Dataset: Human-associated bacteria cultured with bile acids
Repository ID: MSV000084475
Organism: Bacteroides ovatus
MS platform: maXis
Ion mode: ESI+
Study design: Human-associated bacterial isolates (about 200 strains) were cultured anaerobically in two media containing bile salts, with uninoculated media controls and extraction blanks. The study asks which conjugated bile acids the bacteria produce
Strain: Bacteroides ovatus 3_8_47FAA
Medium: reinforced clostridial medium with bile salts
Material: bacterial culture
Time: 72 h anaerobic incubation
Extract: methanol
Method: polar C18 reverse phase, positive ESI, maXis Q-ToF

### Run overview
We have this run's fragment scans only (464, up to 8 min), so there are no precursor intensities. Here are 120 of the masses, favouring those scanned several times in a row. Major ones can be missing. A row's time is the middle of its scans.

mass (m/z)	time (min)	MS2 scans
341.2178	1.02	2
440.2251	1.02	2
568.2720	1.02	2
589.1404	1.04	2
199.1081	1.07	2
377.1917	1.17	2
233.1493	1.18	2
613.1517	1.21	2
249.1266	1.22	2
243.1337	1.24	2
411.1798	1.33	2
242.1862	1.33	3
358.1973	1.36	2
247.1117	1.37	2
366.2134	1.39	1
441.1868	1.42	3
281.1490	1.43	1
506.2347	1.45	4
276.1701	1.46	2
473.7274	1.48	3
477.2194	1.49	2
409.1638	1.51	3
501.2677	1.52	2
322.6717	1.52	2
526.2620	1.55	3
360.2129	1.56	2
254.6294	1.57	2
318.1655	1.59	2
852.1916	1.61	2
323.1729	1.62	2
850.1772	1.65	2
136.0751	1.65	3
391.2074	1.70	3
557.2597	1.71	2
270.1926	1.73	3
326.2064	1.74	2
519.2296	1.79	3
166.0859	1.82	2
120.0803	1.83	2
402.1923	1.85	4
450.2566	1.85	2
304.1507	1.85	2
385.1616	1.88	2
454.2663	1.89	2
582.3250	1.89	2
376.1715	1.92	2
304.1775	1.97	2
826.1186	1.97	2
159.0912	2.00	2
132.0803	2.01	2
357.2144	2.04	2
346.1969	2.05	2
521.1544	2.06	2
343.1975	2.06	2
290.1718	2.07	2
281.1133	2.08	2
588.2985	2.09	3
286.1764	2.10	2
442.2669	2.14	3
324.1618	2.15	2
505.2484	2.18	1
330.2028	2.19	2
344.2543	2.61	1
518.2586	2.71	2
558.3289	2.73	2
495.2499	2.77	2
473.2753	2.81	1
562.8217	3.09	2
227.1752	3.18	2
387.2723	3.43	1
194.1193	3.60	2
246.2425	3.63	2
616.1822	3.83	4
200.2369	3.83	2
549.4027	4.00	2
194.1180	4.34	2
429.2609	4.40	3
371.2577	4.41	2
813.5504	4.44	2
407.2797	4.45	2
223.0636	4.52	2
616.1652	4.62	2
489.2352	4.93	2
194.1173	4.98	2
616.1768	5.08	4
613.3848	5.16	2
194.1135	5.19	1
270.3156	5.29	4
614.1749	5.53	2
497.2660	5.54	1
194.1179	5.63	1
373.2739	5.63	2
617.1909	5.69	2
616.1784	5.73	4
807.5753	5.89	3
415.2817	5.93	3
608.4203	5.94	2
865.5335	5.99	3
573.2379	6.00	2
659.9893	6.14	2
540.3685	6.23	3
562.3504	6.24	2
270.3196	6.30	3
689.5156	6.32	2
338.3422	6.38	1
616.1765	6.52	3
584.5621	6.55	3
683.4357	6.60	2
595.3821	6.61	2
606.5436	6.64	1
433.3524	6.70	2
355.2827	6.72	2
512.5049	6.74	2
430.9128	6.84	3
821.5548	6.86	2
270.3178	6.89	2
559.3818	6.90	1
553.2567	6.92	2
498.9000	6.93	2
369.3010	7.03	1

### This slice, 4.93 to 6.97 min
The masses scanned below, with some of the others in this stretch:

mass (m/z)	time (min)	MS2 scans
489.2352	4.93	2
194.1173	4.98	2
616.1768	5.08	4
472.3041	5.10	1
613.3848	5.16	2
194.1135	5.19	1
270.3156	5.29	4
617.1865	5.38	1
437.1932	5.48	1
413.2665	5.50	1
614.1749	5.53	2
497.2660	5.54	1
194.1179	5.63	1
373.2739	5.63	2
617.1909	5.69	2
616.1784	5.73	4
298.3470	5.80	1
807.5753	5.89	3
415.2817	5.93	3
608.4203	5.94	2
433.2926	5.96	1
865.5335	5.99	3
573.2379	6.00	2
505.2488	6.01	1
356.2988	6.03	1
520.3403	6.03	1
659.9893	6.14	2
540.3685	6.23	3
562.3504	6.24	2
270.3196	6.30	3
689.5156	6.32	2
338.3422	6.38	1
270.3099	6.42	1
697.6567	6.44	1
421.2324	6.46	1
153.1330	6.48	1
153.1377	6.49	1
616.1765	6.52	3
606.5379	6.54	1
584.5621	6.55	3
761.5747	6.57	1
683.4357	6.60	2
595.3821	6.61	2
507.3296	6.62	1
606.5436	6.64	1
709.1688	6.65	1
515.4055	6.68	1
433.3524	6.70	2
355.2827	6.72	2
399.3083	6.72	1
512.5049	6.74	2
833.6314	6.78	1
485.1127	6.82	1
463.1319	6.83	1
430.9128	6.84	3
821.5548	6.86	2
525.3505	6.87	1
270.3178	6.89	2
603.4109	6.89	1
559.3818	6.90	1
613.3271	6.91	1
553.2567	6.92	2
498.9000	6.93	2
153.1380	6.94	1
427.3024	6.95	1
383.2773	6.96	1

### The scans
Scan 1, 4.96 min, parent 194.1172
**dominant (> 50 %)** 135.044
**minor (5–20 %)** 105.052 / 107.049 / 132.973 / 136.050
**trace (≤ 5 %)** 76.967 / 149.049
The ion is C11H16NO2+.
Peak formulas, by exact mass: 135.044 C8H7O2+ loss of C3H9N | 107.049 C7H7O+ loss of C4H9NO

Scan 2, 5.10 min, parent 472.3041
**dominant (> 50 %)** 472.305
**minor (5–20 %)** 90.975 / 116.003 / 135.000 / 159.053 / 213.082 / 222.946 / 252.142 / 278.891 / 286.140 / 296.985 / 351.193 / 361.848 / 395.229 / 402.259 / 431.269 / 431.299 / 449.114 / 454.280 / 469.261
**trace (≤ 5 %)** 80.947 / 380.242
Tentative composition C26H43NNaO5+. This scan alone may not settle the call.

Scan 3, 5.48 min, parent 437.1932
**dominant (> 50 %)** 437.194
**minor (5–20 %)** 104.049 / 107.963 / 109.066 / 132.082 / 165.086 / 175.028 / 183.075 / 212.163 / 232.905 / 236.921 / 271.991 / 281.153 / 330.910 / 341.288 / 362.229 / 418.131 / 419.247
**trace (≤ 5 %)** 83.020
Tentative composition C24H30NaO6+. This scan alone may not settle the call.

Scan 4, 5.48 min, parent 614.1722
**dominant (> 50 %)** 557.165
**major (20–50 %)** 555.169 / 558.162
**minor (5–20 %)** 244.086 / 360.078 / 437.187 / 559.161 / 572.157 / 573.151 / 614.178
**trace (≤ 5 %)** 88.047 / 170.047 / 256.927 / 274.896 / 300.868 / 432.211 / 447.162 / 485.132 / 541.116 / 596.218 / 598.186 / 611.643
Tentative composition C30H28ClF3N5O4+. This scan alone may not settle the call.
Chance of each structure for C30H27ClF3N5O4 [M+H]+: 21% COC(=O)Nc1ccc2c(c1)NC(=O)CCCCC(c1ccc(-c3c(C(F)F)ccc(Cl)c3F)c[n+]1[O-])c1nc-2c(C)[nH]1 | 79% something else
Peak formulas, by exact mass: 614.178 C30H28ClF3N5O4+ (precursor) | 573.151 C28H25ClF3N4O4+ loss of C2H3N | 572.157 C29H26ClF3N3O4+ loss of CH2N2 | 559.161 C29H27ClF3N2O4+ loss of CHN3 | 541.116 C28H21ClF3N2O4+ loss of C2H7N3

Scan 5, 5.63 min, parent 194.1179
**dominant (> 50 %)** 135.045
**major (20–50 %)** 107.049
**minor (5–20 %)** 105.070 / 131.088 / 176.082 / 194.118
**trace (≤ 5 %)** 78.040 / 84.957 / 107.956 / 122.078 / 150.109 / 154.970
The ion is C11H16NO2+.
Peak formulas, by exact mass: 194.118 C11H16NO2+ (precursor) | 135.045 C8H7O2+ loss of C3H9N | 107.049 C7H7O+ loss of C4H9NO | 105.070 C8H9+ loss of C3H7NO2

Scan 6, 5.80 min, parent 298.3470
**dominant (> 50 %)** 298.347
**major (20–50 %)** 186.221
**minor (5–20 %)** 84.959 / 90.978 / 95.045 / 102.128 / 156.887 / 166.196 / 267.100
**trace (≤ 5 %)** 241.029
The ion is C20H44N+.

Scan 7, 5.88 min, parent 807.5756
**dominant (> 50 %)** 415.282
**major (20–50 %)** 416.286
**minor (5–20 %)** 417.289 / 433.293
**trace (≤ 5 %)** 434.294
The ion is C48H80NaO8+. Likely class: Steroids and steroid derivatives.

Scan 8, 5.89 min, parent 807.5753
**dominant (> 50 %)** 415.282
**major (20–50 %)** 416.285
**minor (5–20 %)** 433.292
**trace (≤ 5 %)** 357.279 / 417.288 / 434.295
The ion is C48H80NaO8+. Likely class: Steroids and steroid derivatives.

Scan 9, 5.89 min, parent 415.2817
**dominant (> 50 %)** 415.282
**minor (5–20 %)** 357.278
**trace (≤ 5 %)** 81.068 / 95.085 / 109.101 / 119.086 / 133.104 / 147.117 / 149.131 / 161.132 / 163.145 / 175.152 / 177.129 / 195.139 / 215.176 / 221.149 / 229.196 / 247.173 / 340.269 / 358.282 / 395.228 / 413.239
Tentative: ChenoDeoxyCholic acid (C24H40O4, [M+Na]+), CC(CCC(=O)O)C1CCC2C3C(O)CC4CC(O)CCC4(C)C3CCC12C, or a close isomer. The spectrum does not separate it from Deoxycholic acid (CC(CCC(=O)O)C1CCC2C3CCC4CC(O)CCC4(C)C3CC(O)C12C). Class: Lipids and lipid-like molecules > Steroids and steroid derivatives.
Peak formulas, by exact mass: 415.282 C24H40NaO4+ (precursor) | 229.196 C17H25+ loss of C7H15NaO4 | 221.149 C12H22NaO2+ loss of C12H18O2 | 195.139 C12H19O2+ | 161.132 C12H17+ | 149.131 C11H17+ | 147.117 C11H15+ | 119.086 C9H11+ | 109.101 C8H13+ | 95.085 C7H11+

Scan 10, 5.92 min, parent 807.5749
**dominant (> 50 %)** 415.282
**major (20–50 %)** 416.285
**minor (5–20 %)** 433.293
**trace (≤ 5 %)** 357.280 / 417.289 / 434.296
Appears at about the same time as scan 9, and together they fit one molecule, C24H40O4, as [M+Na]+ there and [2M+Na]+ here. That would make the ion C48H80NaO8+.

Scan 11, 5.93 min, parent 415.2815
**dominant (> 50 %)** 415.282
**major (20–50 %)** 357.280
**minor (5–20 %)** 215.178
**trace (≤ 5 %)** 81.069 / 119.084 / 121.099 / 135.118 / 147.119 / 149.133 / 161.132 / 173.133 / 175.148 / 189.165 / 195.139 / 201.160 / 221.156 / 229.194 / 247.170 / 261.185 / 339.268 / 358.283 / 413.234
The ion is C24H40NaO4+. Likely class: Steroids and steroid derivatives.
Peak formulas, by exact mass: 415.282 C24H40NaO4+ (precursor) | 357.280 C24H37O2+ | 261.185 C17H25O2+ loss of C7H15NaO2 | 247.170 C16H23O2+ loss of C8H17NaO2 | 229.194 C17H25+ loss of C7H15NaO4 | 175.148 C13H19+ | 173.133 C13H17+ | 161.132 C12H17+ | 149.133 C11H17+ | 135.118 C10H15+ | 81.069 C6H9+

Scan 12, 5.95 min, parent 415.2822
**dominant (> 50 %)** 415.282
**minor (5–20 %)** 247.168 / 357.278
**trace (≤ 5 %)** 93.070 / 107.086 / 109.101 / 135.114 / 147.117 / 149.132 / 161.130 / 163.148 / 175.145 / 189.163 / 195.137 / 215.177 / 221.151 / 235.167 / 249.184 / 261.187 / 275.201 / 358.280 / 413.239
The ion is C24H40NaO4+. Likely class: Steroids and steroid derivatives.
Peak formulas, by exact mass: 415.282 C24H40NaO4+ (precursor) | 275.201 C18H27O2+ loss of C6H13NaO2 | 221.151 C12H22NaO2+ loss of C12H18O2 | 189.163 C14H21+ | 163.148 C12H19+ | 149.132 C11H17+ | 147.117 C11H15+ | 109.101 C8H13+ | 107.086 C8H11+ | 93.070 C7H9+

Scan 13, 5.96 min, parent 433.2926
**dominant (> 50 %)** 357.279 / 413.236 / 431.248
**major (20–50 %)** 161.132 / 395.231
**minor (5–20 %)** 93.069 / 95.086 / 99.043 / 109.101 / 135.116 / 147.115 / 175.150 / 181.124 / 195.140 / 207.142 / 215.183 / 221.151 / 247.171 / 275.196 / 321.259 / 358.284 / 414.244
The ion is C24H42NaO5+. Another ion of the same compound would help confirm this.

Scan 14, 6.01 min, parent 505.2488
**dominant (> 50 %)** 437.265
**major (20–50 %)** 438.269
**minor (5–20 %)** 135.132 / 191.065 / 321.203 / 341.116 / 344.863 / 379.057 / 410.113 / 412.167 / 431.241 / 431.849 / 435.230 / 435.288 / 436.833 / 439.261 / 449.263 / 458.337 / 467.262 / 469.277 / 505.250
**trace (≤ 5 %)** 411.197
Tentative composition C25H37N4O5S+. This scan alone may not settle the call. Much of the strong signal is not assigned to this ion.

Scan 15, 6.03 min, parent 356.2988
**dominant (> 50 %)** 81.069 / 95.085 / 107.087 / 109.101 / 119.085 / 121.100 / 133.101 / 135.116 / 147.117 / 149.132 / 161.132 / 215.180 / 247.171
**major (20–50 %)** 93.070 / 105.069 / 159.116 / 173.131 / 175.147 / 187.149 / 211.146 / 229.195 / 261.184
By mass alone: 149.132 C11H17+, 147.117 C11H15+, 135.116 C10H15+, 133.101 C10H13+, 119.085 C9H11+, 109.101 C8H13+, 107.087 C8H11+, 95.085 C7H11+, 93.070 C7H9+. No confident formula. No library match.

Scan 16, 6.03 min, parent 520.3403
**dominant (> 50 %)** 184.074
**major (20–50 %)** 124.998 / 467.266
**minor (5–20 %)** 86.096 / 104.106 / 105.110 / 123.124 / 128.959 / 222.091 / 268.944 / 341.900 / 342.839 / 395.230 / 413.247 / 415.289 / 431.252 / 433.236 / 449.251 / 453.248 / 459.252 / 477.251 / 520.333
LPC 18:2, C26H50NO7P, [M+H]+; lysophosphatidylcholine by its class-specific fragments.
Peak formulas, by exact mass: 520.333 C26H51NO7P+ (precursor) | 433.236 C21H38O7P+ loss of C5H13N | 431.252 C22H40O6P+ loss of C4H11NO | 222.091 C15H12NO+ | 104.106 C5H14NO+ | 86.096 C5H12N+

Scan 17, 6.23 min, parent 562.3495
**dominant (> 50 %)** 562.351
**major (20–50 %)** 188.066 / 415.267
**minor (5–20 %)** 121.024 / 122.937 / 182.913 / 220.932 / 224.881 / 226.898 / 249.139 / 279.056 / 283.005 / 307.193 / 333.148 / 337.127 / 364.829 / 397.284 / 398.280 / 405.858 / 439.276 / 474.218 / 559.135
The ion is C33H49NNaO5+. This scan alone may not settle the call.

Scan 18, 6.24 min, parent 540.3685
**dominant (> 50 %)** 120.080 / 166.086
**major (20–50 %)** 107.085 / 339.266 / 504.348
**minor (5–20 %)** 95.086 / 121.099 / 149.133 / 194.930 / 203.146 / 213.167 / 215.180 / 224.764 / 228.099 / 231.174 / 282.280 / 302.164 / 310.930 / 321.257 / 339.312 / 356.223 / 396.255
Likely Phe-DCA, CC(CCC(=O)NC(Cc1ccccc1)C(=O)O)C1CCC2C3CCC4CC(O)CCC4(C)C3CC(O)C12C or a close isomer (C33H49NO5, [M+H]+). Likely class: Steroids and steroid derivatives.
Chance of each structure for C33H49NO5 [M+H]+: 18% Phe-DCA, CC(CCC(=O)NC(Cc1ccccc1)C(=O)O)C1CCC2C3CCC4CC(O)CCC4(C)C3CC(O)C12C | 16% Phenylalanine conjugated chenodeoxycholic acid, CC(CCC(=O)NC(Cc1ccccc1)C(=O)O)C1CCC2C3C(O)CC4CC(O)CCC4(C)C3CCC12C | 66% something else
Peak formulas, by exact mass: 504.348 C33H46NO3+ loss of 2 H2O | 396.255 C25H34NO3+ loss of C8H16O2 | 356.223 C22H30NO3+ loss of C11H20O2 | 339.266 C24H35O+ | 321.257 C24H33+ | 282.280 C18H36NO+ | 231.174 C16H23O+ | 215.180 C16H23+ | 166.086 C9H12NO2+ | 149.133 C11H17+ | 120.080 C8H10N+ | 107.085 C8H11+ | 95.086 C7H11+

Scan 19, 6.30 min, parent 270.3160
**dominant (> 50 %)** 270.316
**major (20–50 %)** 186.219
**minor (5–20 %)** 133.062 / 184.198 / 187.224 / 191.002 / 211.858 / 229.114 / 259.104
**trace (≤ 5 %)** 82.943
Tentative composition C18H40N+.

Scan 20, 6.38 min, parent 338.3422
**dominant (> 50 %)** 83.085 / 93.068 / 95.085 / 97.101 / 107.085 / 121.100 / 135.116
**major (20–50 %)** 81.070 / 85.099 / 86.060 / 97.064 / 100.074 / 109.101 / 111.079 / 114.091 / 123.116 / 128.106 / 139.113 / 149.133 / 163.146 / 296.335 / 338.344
Ion C22H44NO+, likely [M+H]+ of C22H43NO; structure open. Likely class: Fatty Acyls.
Peak formulas, by exact mass: 338.344 C22H44NO+ (precursor) | 149.133 C11H17+ | 135.116 C10H15+ | 128.106 C7H14NO+ | 123.116 C9H15+ | 121.100 C9H13+ | 114.091 C6H12NO+ | 109.101 C8H13+ | 107.085 C8H11+ | 97.101 C7H13+ | 97.064 C6H9O+ | 95.085 C7H11+ | 86.060 C4H8NO+ | 83.085 C6H11+ | 81.070 C6H9+

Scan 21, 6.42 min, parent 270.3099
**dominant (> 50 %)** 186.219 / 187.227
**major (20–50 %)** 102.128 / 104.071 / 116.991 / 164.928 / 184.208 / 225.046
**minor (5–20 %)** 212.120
No confident formula. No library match.

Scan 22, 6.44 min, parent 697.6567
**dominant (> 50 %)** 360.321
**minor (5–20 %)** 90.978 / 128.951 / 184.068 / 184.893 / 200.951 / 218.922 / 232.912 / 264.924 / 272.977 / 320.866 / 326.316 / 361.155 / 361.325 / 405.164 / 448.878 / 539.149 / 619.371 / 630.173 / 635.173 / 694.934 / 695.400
Appears at about the same time as scan 20, and together they fit one molecule, C22H43NO, as [M+H]+ there and [2M+Na]+ here. The ion is then C44H86N2NaO2+.
Peak formulas, by exact mass: 360.321 C22H43NNaO+ | 90.978 C3NaO2+

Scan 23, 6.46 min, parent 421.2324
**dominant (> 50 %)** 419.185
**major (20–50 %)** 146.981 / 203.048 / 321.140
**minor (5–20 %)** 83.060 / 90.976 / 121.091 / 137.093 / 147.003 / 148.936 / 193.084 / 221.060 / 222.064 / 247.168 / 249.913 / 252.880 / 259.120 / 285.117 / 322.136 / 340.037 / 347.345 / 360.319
Tentative composition C18H39NaO7P+. Much of the strong signal is not assigned to this ion.

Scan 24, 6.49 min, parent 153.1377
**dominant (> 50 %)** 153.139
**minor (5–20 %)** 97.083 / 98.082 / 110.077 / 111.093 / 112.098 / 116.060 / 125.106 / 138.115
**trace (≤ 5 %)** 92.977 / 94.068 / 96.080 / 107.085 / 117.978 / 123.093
The ion is C9H17N2+.

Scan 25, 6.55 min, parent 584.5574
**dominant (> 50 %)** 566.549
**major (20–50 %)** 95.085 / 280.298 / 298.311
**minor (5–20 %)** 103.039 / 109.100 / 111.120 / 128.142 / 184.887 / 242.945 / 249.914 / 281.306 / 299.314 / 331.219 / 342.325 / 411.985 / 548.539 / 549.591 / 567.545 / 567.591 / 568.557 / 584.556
Tentative composition C36H74NO4+.
Peak formulas, by exact mass: 584.556 C36H74NO4+ (precursor) | 566.549 C36H72NO3+ loss of H2O | 548.539 C36H70NO2+ loss of 2 H2O | 298.311 C19H40NO+ | 280.298 C19H38N+ | 128.142 C8H18N+ | 109.100 C8H13+ | 103.039 C4H7O3+ | 95.085 C7H11+

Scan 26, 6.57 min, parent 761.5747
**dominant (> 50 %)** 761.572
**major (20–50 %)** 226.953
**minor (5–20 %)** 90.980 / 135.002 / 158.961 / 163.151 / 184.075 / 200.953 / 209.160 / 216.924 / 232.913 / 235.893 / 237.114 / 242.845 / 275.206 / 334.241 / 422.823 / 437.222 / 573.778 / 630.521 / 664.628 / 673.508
Tentative composition C41H82N2O8P+. This scan alone may not settle the call.

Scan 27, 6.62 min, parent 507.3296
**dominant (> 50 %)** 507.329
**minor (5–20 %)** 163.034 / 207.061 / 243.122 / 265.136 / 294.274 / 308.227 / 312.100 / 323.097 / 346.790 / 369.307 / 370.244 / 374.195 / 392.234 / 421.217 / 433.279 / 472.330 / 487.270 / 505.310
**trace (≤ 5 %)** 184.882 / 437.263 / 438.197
Tentative composition C29H47O7+. This scan alone may not settle the call.

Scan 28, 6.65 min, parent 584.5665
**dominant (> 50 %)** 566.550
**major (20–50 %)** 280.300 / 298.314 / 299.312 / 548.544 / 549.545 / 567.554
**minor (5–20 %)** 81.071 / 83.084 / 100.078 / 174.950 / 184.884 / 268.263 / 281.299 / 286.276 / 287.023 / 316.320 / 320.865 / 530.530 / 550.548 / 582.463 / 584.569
Precursor loses 2 H2O to 548.544. By mass alone: 83.084 C6H11+, 81.071 C6H9+. No confident formula. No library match.

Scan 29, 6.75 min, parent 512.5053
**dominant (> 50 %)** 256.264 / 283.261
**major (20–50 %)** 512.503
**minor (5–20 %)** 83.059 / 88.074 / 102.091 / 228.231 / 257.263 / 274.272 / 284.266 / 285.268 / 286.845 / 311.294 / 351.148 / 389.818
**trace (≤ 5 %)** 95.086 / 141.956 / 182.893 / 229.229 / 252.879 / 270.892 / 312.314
The ion is C32H66NO3+.
Peak formulas, by exact mass: 512.503 C32H66NO3+ (precursor) | 311.294 C20H39O2+ | 283.261 C18H35O2+ | 274.272 C16H36NO2+ | 256.264 C16H34NO+ | 228.231 C14H30NO+ | 102.091 C5H12NO+ | 95.086 C7H11+

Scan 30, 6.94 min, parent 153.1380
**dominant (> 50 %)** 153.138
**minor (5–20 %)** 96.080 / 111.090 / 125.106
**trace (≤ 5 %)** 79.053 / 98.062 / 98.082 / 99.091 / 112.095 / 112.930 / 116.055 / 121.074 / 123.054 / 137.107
The ion is C9H17N2+. Likely class: Azepanes.
Peak formulas, by exact mass: 153.138 C9H17N2+ (precursor) | 137.107 C8H13N2+ loss of CH4 | 125.106 C7H13N2+ loss of C2H4 | 99.091 C5H11N2+ loss of C4H6 | 96.080 C6H10N+ loss of C3H7N | 79.053 C6H7+ loss of C3H10N2

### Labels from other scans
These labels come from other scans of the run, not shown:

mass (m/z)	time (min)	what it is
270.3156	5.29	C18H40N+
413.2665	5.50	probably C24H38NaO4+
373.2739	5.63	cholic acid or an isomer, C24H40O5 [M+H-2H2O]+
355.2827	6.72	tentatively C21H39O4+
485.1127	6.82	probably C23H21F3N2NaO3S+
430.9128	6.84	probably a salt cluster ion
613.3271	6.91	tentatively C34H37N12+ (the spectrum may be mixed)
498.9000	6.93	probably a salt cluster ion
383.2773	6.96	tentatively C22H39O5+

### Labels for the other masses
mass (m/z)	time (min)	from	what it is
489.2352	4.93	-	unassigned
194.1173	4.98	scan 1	C11H16NO2+
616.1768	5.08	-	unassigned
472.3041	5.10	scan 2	tentatively C26H43NNaO5+
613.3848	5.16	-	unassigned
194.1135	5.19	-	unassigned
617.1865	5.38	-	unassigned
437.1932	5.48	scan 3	tentatively C24H30NaO6+
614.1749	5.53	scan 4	tentatively C30H28ClF3N5O4+
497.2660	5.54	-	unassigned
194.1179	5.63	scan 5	C11H16NO2+
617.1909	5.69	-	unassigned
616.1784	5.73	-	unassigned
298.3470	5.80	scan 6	probably C20H44N+
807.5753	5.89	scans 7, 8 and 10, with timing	probably [2M+Na]+ of the molecule that gives 415.2817 (tentatively ChenoDeoxyCholic acid or an isomer)
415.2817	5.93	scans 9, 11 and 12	tentatively ChenoDeoxyCholic acid or an isomer, C24H40O4 [M+Na]+
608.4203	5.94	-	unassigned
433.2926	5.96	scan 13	probably C24H42NaO5+
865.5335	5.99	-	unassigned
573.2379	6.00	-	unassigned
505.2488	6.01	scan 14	tentatively C25H37N4O5S+ (the spectrum may be mixed)
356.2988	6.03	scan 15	unassigned
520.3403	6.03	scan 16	LPC 18:2, C26H50NO7P [M+H]+
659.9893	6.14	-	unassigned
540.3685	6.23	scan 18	likely Phe-DCA or an isomer, C33H49NO5 [M+H]+
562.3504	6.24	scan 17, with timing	probably [M+Na]+ of the molecule that gives 540.3685 (likely Phe-DCA or an isomer)
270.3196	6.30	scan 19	tentatively C18H40N+
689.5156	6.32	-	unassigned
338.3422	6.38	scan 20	probably C22H43NO [M+H]+
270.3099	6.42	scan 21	unassigned
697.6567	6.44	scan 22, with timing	probably [2M+Na]+ of the molecule that gives 338.3422 (C22H43NO)
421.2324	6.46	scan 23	tentatively C18H39NaO7P+ (the spectrum may be mixed)
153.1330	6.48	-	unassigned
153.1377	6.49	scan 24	probably C9H17N2+
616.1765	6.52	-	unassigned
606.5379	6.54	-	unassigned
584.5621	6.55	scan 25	tentatively C36H74NO4+
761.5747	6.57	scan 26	tentatively C41H82N2O8P+
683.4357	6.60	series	probably a PEG-type polymer or detergent, one of a series 44.026 Da apart in neutral mass
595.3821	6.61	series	probably a PEG-type polymer or detergent, one of a series 44.026 Da apart in neutral mass
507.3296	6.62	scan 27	tentatively C29H47O7+, in a PEG-type series, so probably a contaminant
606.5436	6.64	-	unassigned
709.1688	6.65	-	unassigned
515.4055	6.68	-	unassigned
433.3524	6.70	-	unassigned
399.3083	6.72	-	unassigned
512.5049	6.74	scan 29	C32H66NO3+
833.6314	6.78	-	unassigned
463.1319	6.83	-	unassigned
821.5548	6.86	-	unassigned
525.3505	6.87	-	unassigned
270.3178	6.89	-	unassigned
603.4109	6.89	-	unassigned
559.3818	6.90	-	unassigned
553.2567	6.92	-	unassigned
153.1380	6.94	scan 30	C9H17N2+
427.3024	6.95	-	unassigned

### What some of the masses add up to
- At 5.93 min, 2 masses probably come from one molecule, tentatively ChenoDeoxyCholic acid or an isomer (C24H40O4): 415.2817 [M+Na]+ and 807.5753 [2M+Na]+.
- At 6.23 min, 2 masses probably come from one molecule, likely Phe-DCA or an isomer (C33H49NO5): 540.3685 [M+H]+ and 562.3504 [M+Na]+.
- At 6.38 min, 2 masses probably come from one molecule, C22H43NO: 338.3422 [M+H]+ and 697.6567 [2M+Na]+.